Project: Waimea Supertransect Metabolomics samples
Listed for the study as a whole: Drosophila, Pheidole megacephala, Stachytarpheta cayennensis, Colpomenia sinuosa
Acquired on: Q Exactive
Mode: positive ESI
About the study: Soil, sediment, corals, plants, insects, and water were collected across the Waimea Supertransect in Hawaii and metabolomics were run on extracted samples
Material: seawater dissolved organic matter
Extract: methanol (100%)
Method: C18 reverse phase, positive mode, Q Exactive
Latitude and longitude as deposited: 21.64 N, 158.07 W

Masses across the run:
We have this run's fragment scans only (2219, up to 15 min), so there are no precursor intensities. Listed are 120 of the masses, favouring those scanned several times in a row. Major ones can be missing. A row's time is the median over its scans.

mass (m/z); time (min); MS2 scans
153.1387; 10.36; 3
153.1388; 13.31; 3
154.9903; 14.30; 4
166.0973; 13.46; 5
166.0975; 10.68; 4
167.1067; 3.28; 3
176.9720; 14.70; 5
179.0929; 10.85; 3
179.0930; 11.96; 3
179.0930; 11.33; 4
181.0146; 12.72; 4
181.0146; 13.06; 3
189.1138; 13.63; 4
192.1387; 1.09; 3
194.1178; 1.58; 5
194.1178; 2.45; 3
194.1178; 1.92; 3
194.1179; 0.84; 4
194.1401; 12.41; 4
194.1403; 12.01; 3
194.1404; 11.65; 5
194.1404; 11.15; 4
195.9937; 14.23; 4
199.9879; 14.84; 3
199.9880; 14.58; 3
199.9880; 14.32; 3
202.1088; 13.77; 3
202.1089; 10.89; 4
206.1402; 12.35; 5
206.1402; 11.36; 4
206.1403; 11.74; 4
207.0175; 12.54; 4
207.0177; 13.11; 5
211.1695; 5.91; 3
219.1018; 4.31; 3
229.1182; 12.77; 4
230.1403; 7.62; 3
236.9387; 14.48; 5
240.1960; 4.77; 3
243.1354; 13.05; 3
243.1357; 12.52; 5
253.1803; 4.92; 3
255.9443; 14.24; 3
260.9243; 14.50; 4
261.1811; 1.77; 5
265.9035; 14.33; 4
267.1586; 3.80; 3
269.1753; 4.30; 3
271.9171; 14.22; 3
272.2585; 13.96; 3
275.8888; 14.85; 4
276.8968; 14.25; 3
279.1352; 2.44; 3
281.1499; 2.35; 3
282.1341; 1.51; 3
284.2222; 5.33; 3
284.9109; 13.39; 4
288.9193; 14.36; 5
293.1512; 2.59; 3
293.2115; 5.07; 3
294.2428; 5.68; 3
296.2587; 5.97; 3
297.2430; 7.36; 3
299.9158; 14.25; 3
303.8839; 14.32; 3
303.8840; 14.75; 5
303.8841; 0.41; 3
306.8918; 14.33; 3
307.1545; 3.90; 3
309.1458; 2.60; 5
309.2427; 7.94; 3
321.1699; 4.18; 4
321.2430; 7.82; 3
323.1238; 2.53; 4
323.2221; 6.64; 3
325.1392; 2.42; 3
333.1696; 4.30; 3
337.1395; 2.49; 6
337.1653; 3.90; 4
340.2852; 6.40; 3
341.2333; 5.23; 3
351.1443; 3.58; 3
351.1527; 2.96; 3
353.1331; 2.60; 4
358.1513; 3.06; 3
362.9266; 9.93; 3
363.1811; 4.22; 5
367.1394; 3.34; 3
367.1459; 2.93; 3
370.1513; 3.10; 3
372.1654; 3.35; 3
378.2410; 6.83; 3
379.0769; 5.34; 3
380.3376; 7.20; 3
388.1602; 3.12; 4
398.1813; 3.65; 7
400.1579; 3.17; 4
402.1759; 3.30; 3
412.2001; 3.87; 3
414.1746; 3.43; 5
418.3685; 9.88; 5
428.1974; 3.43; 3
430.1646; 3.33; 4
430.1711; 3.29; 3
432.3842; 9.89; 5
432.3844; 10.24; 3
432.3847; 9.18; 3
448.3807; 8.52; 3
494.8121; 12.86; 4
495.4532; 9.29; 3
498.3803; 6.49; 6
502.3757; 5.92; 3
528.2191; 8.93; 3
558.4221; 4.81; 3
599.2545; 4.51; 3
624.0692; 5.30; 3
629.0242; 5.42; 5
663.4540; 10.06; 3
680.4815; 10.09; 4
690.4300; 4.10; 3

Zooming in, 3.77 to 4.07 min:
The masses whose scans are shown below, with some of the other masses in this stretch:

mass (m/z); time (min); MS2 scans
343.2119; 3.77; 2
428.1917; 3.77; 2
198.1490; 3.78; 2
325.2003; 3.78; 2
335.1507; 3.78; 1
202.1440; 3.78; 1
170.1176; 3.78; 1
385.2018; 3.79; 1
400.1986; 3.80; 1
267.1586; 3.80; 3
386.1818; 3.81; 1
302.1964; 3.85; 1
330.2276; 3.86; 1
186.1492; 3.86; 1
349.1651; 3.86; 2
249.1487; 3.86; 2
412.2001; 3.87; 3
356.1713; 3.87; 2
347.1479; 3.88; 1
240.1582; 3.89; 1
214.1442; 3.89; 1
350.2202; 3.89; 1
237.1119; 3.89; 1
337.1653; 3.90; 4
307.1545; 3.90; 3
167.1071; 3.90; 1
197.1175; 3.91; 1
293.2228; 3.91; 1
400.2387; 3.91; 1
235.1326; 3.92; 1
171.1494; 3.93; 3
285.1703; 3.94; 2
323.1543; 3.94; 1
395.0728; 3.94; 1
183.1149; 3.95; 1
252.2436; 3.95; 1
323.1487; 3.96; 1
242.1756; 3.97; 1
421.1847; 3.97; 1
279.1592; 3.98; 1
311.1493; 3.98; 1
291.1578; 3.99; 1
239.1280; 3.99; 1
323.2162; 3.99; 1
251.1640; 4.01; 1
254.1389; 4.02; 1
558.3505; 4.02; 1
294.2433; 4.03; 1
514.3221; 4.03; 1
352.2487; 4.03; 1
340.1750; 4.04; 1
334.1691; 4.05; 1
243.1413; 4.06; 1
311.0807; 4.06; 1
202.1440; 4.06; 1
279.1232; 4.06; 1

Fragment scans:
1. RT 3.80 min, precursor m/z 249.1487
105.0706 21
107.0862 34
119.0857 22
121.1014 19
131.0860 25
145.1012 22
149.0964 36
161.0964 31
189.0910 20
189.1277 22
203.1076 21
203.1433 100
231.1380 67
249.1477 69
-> [M+H]+ of C15H20O3. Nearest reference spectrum parthenolide, C=C1C(=O)OC2C1CCC(C)=CCCC1(C)OC21; the fit is partial, so an isomer is as likely. Ambiguous: Damsin (C=C1C(=O)OC2C1CCC(C)C1CCC(=O)C12C) fits too.
Peaks:
105.0706: C8H9+
107.0862: C8H11+
119.0857: C9H11+
121.1014: C9H13+
131.0860: C10H11+
145.1012: C11H13+
161.0964: C11H13O+
189.0910: C12H13O2+
189.1277: C13H17O+
203.1076: C13H15O2+
203.1433: C14H19O+
231.1380: C15H19O2+
249.1477: C15H21O3+ (precursor)

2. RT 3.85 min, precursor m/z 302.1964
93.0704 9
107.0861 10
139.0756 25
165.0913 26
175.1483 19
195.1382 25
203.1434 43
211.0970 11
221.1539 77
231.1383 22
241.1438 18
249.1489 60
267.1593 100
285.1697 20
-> C15H28NO5+; most likely C15H24O5 as [M+NH4]+. No structure assigned. Estimated probability 0.94.
Peaks:
93.0704: C7H9+
107.0861: C8H11+
139.0756: C8H11O2+
165.0913: C10H13O2+
175.1483: C13H19+
195.1382: C12H19O2+
203.1434: C14H19O+
221.1539: C14H21O2+
231.1383: C15H19O2+
241.1438: C13H21O4+
249.1489: C15H21O3+
267.1593: C15H23O4+
285.1697: C15H25O5+

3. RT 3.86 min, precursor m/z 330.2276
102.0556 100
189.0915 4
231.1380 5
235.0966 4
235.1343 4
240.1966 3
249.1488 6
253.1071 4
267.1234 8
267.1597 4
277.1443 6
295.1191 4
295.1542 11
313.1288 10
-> Composition C17H32NO5+; not identified further. This scan alone may not settle the call. Estimated probability 0.98.
Peaks:
231.1380: C15H19O2+
249.1488: C15H21O3+
267.1597: C15H23O4+

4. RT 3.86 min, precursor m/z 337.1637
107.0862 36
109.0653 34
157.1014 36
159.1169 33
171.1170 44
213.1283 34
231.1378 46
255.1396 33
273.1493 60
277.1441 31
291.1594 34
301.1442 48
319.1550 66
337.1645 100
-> C18H25O6+; most likely C18H24O6 as [M+H]+. No structure assigned. Estimated probability 0.95.
Peaks:
107.0862: C8H11+
109.0653: C7H9O+
157.1014: C12H13+
159.1169: C12H15+
171.1170: C13H15+
213.1283: C15H17O+
255.1396: C17H19O2+
273.1493: C17H21O3+
277.1441: C16H21O4+
291.1594: C17H23O4+
301.1442: C18H21O4+
319.1550: C18H23O5+
337.1645: C18H25O6+ (precursor)

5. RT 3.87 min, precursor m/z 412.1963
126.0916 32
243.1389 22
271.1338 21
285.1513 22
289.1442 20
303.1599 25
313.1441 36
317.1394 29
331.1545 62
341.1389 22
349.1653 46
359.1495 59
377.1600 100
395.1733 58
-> Composition C20H30NO8+; not identified further. Estimated probability 1.00.
Peaks:
243.1389: C16H19O2+
271.1338: C17H19O3+
289.1442: C17H21O4+
303.1599: C18H23O4+
313.1441: C19H21O4+
317.1394: C18H21O5+
331.1545: C19H23O5+
341.1389: C20H21O5+
349.1653: C19H25O6+
359.1495: C20H23O6+
377.1600: C20H25O7+
395.1733: C20H27O8+

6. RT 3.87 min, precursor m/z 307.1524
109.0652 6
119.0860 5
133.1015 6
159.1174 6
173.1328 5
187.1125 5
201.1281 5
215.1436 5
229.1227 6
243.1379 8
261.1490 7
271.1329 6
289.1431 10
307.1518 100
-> Best ion formula, uncertain: C15H24NaO5+. This scan alone may not settle the call. Estimated probability 0.79.
Peaks:
109.0652: C7H9O+
119.0860: C9H11+
133.1015: C10H13+
159.1174: C12H15+
173.1328: C13H17+
187.1125: C13H15O+
201.1281: C14H17O+
215.1436: C15H19O+
229.1227: C15H17O2+
289.1431: C15H22NaO4+
307.1518: C15H24NaO5+ (precursor)

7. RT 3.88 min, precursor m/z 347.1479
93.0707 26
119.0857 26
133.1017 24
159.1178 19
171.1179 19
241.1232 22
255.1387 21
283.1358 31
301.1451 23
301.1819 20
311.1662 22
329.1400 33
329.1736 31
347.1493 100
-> Best ion formula, uncertain: C19H23O6+. This scan alone may not settle the call. Estimated probability 0.83.
Ranked candidates for C19H22O6 [M+H]+:
Gibberellic acid, C=C1CC23CC1(O)CCC2C12C=CC(O)C(C)(C(=O)O1)C2C3C(=O)O (12%)
Ponalactone A, CC(C)C1OC(=O)C=C2C1=CC1OC(=O)C3(C)C(O)C4OC4C2(C)C13 (4%)
something else (84%)
Peaks:
93.0707: C7H9+
119.0857: C9H11+
133.1017: C10H13+
159.1178: C12H15+
171.1179: C13H15+
241.1232: C16H17O2+
255.1387: C17H19O2+
301.1451: C18H21O4+
329.1400: C19H21O5+
347.1493: C19H23O6+ (precursor)

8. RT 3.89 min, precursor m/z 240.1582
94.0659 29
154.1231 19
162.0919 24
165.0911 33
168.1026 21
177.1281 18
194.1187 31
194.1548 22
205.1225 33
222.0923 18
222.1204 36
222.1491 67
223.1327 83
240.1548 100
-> Mass differences fit NH3 to 223.1327, H2O to 222.1491, H2O + NH3 to 205.1225. Low-mass fragments fit 154.1231 C9H16NO+, 94.0659 C6H8N+.

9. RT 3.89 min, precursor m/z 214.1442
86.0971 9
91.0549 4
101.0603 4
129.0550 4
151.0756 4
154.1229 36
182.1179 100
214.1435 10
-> Composition C11H20NO3+; not identified further. Estimated probability 1.00.
Peaks:
86.0971: C5H12N+
91.0549: C7H7+
154.1229: C9H16NO+
182.1179: C10H16NO2+
214.1435: C11H20NO3+ (precursor)

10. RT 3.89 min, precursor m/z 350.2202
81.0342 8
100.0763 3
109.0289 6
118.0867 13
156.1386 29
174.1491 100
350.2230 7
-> Low-mass fragments fit 118.0867 C5H12NO2+, 109.0289 C6H5O2+, 81.0342 C5H5O+.

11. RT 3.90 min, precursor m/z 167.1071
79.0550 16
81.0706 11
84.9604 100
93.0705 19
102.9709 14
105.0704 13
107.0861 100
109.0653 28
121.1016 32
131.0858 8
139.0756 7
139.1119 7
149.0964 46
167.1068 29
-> Composition C10H15O2+; not identified further. Estimated probability 1.00.
Peaks:
79.0550: C6H7+
81.0706: C6H9+
93.0705: C7H9+
105.0704: C8H9+
107.0861: C8H11+
109.0653: C7H9O+
121.1016: C9H13+
131.0858: C10H11+
139.0756: C8H11O2+
139.1119: C9H15O+
149.0964: C10H13O+
167.1068: C10H15O2+ (precursor)

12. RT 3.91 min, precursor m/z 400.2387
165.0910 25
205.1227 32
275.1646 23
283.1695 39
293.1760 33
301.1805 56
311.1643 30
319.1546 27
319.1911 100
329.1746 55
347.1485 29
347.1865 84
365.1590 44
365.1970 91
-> No annotation.

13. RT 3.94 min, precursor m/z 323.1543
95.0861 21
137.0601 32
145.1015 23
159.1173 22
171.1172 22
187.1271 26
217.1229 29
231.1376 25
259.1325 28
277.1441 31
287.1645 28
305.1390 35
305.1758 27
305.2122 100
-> Low-mass fragments fit 171.1172 C13H15+, 159.1173 C12H15+, 145.1015 C11H13+, 95.0861 C7H11+.

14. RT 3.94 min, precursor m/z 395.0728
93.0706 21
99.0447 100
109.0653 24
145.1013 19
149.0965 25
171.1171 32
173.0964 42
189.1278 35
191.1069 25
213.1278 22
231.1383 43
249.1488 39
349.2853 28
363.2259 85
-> Low-mass fragments fit 171.1171 C13H15+, 149.0965 C10H13O+, 145.1013 C11H13+, 109.0653 C7H9O+, 99.0447 C5H7O2+, 93.0706 C7H9+.

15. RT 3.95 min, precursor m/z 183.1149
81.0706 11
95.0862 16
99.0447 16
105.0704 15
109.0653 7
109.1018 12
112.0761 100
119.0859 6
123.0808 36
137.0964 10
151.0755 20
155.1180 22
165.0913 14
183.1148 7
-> Low-mass fragments fit 137.0964 C9H13O+, 123.0808 C8H11O+, 119.0859 C9H11+, 112.0761 C6H10NO+, 109.1018 C8H13+, 109.0653 C7H9O+, 105.0704 C8H9+, 99.0447 C5H7O2+, 95.0862 C7H11+, 81.0706 C6H9+.

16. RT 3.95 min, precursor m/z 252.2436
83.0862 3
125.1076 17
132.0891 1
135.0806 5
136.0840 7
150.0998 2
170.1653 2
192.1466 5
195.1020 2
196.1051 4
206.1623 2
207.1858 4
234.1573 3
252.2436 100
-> C15H30N3+; most likely C15H29N3 as [M+H]+. No structure assigned.

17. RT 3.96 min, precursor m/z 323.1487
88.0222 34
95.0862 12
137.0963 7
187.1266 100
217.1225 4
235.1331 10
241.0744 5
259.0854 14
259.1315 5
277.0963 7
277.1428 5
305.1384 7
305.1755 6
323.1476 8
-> Composition C17H23O6+; not identified further. This scan alone may not settle the call. Much of the strong signal is not assigned to this ion.

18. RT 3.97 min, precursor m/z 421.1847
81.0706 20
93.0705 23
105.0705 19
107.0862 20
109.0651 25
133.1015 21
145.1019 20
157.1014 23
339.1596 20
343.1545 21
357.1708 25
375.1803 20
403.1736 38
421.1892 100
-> C22H29O8+; most likely C22H28O8 as [M+H]+. No structure assigned. Estimated probability 0.86.
Peaks:
81.0706: C6H9+
93.0705: C7H9+
105.0705: C8H9+
107.0862: C8H11+
109.0651: C7H9O+
133.1015: C10H13+
145.1019: C11H13+
157.1014: C12H13+
339.1596: C21H23O4+
343.1545: C20H23O5+
357.1708: C21H25O5+
421.1892: C22H29O8+ (precursor)

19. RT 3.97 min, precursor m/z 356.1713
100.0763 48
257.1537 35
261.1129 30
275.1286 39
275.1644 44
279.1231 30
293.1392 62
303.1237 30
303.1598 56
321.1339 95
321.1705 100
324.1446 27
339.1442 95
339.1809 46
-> Composition C17H26NO7+; not identified further. Estimated probability 1.00.
Peaks:
261.1129: C15H17O4+
275.1286: C16H19O4+
279.1231: C15H19O5+
293.1392: C16H21O5+
303.1237: C17H19O5+
321.1339: C17H21O6+
324.1446: C16H22NO6+
339.1442: C17H23O7+

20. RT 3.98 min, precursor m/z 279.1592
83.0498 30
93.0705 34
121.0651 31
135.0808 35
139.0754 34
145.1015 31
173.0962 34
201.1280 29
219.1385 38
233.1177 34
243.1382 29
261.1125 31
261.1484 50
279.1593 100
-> Composition C16H23O4+; not identified further. Estimated probability 0.99.
Peaks:
83.0498: C5H7O+
93.0705: C7H9+
121.0651: C8H9O+
135.0808: C9H11O+
139.0754: C8H11O2+
145.1015: C11H13+
173.0962: C12H13O+
201.1280: C14H17O+
219.1385: C14H19O2+
233.1177: C14H17O3+
243.1382: C16H19O2+
279.1593: C16H23O4+ (precursor)

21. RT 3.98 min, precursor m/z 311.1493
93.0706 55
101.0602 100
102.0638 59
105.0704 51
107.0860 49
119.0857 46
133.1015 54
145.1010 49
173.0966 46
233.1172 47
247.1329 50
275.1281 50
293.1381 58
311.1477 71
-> Mass differences fit 2 H2O to 275.1281, CH2O2 + H2O to 247.1329. Low-mass fragments fit 133.1015 C10H13+, 119.0857 C9H11+, 107.0860 C8H11+, 105.0704 C8H9+, 101.0602 C5H9O2+, 93.0706 C7H9+.

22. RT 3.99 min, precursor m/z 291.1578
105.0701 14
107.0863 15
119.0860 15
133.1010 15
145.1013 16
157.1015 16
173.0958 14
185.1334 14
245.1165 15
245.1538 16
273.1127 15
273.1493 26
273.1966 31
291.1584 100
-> Mass differences fit H2O to 273.1493, CH2O2 to 245.1538, C2H6O to 245.1165, C6H10O4 to 145.1013. Low-mass fragments fit 157.1015 C12H13+, 145.1013 C11H13+, 119.0860 C9H11+, 107.0863 C8H11+, 105.0701 C8H9+.

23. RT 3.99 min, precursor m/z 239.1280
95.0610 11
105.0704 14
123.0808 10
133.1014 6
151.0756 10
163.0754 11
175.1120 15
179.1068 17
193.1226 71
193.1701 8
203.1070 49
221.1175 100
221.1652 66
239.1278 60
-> C13H19O4+; most likely C13H18O4 as [M+H]+. No structure assigned. Estimated probability 0.72.
Peaks:
105.0704: C8H9+
123.0808: C8H11O+
133.1014: C10H13+
151.0756: C9H11O2+
163.0754: C10H11O2+
175.1120: C12H15O+
179.1068: C11H15O2+
193.1226: C12H17O2+
203.1070: C13H15O2+
221.1175: C13H17O3+
239.1278: C13H19O4+ (precursor)

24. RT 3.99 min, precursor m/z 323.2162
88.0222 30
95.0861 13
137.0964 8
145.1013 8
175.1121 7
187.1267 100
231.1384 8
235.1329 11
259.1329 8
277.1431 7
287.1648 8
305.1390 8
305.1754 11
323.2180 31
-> Low-mass fragments fit 145.1013 C11H13+, 137.0964 C9H13O+, 95.0861 C7H11+.

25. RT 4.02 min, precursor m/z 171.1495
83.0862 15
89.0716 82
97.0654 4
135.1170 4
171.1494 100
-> C9H19N2O+; most likely C9H18N2O as [M+H]+. No structure assigned. Estimated probability 0.88.
Ranked candidates for C9H18N2O [M+H]+:
3-Cyclohexyl-1,1-dimethylurea, CN(C)C(=O)NC1CCCCC1 (24%)
1-Cyclohexyl-3-ethylurea, CCNC(=O)NC1CCCCC1 (5%)
something else (71%)
Peaks:
83.0862: C6H11+
89.0716: C3H9N2O+
97.0654: C6H9O+
171.1494: C9H19N2O+ (precursor)

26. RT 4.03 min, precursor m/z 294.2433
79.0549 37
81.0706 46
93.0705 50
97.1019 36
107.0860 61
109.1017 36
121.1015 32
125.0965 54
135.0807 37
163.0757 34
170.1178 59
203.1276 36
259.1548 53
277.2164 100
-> Tentatively the lipid FA 18:3;O amide (C18H31NO2, [M+H]+). Estimated probability 0.76.
Peaks:
79.0549: C6H7+
81.0706: C6H9+
93.0705: C7H9+
97.1019: C7H13+
107.0860: C8H11+
109.1017: C8H13+
121.1015: C9H13+
125.0965: C8H13O+
135.0807: C9H11O+
170.1178: C9H16NO2+
277.2164: C18H29O2+

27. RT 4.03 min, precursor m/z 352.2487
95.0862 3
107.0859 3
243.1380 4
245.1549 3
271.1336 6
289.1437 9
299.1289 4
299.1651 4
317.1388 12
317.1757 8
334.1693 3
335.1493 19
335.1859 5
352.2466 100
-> Low-mass fragments fit 107.0859 C8H11+, 95.0862 C7H11+.

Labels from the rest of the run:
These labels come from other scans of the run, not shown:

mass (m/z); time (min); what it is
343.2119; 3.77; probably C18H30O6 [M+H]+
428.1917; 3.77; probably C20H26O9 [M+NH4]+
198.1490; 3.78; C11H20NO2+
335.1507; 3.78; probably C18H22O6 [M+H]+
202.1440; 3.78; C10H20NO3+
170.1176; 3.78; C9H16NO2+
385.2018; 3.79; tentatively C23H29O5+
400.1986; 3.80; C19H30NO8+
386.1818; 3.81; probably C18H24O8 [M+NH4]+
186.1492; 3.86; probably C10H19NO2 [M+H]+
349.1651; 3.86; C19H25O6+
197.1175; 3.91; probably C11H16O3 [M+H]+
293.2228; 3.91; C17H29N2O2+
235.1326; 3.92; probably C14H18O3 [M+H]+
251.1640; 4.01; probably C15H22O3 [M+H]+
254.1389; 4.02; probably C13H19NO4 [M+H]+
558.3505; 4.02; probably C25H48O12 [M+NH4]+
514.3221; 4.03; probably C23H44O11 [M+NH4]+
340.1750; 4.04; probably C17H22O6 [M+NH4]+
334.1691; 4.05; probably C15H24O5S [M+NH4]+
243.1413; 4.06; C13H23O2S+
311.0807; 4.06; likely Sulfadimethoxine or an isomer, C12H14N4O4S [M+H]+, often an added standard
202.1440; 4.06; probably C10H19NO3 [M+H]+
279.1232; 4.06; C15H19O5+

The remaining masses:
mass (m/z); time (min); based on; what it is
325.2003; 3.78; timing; probably [M+H-H2O]+ of the molecule that gives 343.2119 (C18H30O6)
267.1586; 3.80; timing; probably [M+H-H2O]+ of the molecule that gives 302.1964 (C15H24O5)
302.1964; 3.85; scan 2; probably C15H24O5 [M+NH4]+
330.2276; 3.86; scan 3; probably C17H32NO5+
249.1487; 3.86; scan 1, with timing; tentatively parthenolide or an isomer, C15H20O3 [M+H]+, though it may just be [M+H-2H2O]+ of the molecule that gives 302.1964 (C15H24O5)
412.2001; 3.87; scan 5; C20H30NO8+
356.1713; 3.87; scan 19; C17H26NO7+
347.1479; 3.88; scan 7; tentatively C19H23O6+
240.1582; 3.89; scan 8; unassigned
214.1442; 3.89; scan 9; C11H20NO3+
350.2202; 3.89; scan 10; unassigned
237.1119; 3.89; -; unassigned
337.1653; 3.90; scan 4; probably C18H24O6 [M+H]+
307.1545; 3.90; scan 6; tentatively C15H24NaO5+
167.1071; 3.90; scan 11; C10H15O2+
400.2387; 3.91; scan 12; unassigned
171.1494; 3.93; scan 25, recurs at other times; probably C9H18N2O [M+H]+ (perhaps background, or a peak's tail)
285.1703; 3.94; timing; probably [M+H]+ of the molecule that gives 302.1964 (C15H24O5)
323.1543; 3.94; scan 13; unassigned
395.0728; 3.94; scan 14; unassigned
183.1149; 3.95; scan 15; unassigned
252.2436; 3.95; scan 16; probably C15H29N3 [M+H]+
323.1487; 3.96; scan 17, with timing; probably [M+H]+ of the molecule that gives 340.1750 (C17H22O6)
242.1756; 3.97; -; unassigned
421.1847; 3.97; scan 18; probably C22H28O8 [M+H]+
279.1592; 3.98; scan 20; C16H23O4+
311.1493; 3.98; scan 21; unassigned
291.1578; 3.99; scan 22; unassigned
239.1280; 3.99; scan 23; probably C13H18O4 [M+H]+
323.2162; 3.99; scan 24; unassigned
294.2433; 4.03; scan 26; tentatively FA 18:3;O amide, C18H31NO2 [M+H]+
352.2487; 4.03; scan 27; unassigned

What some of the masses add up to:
- At 3.77 min, 2 masses probably come from one molecule, C18H30O6: 343.2119 [M+H]+ and 325.2003 [M+H-H2O]+.
- At 3.85 min, 3 masses probably come from one molecule, C15H24O5: 302.1964 [M+NH4]+, 285.1703 [M+H]+ and 267.1586 [M+H-H2O]+.
- At 4.04 min, 2 masses probably come from one molecule, C17H22O6: 340.1750 [M+NH4]+ and 323.1487 [M+H]+.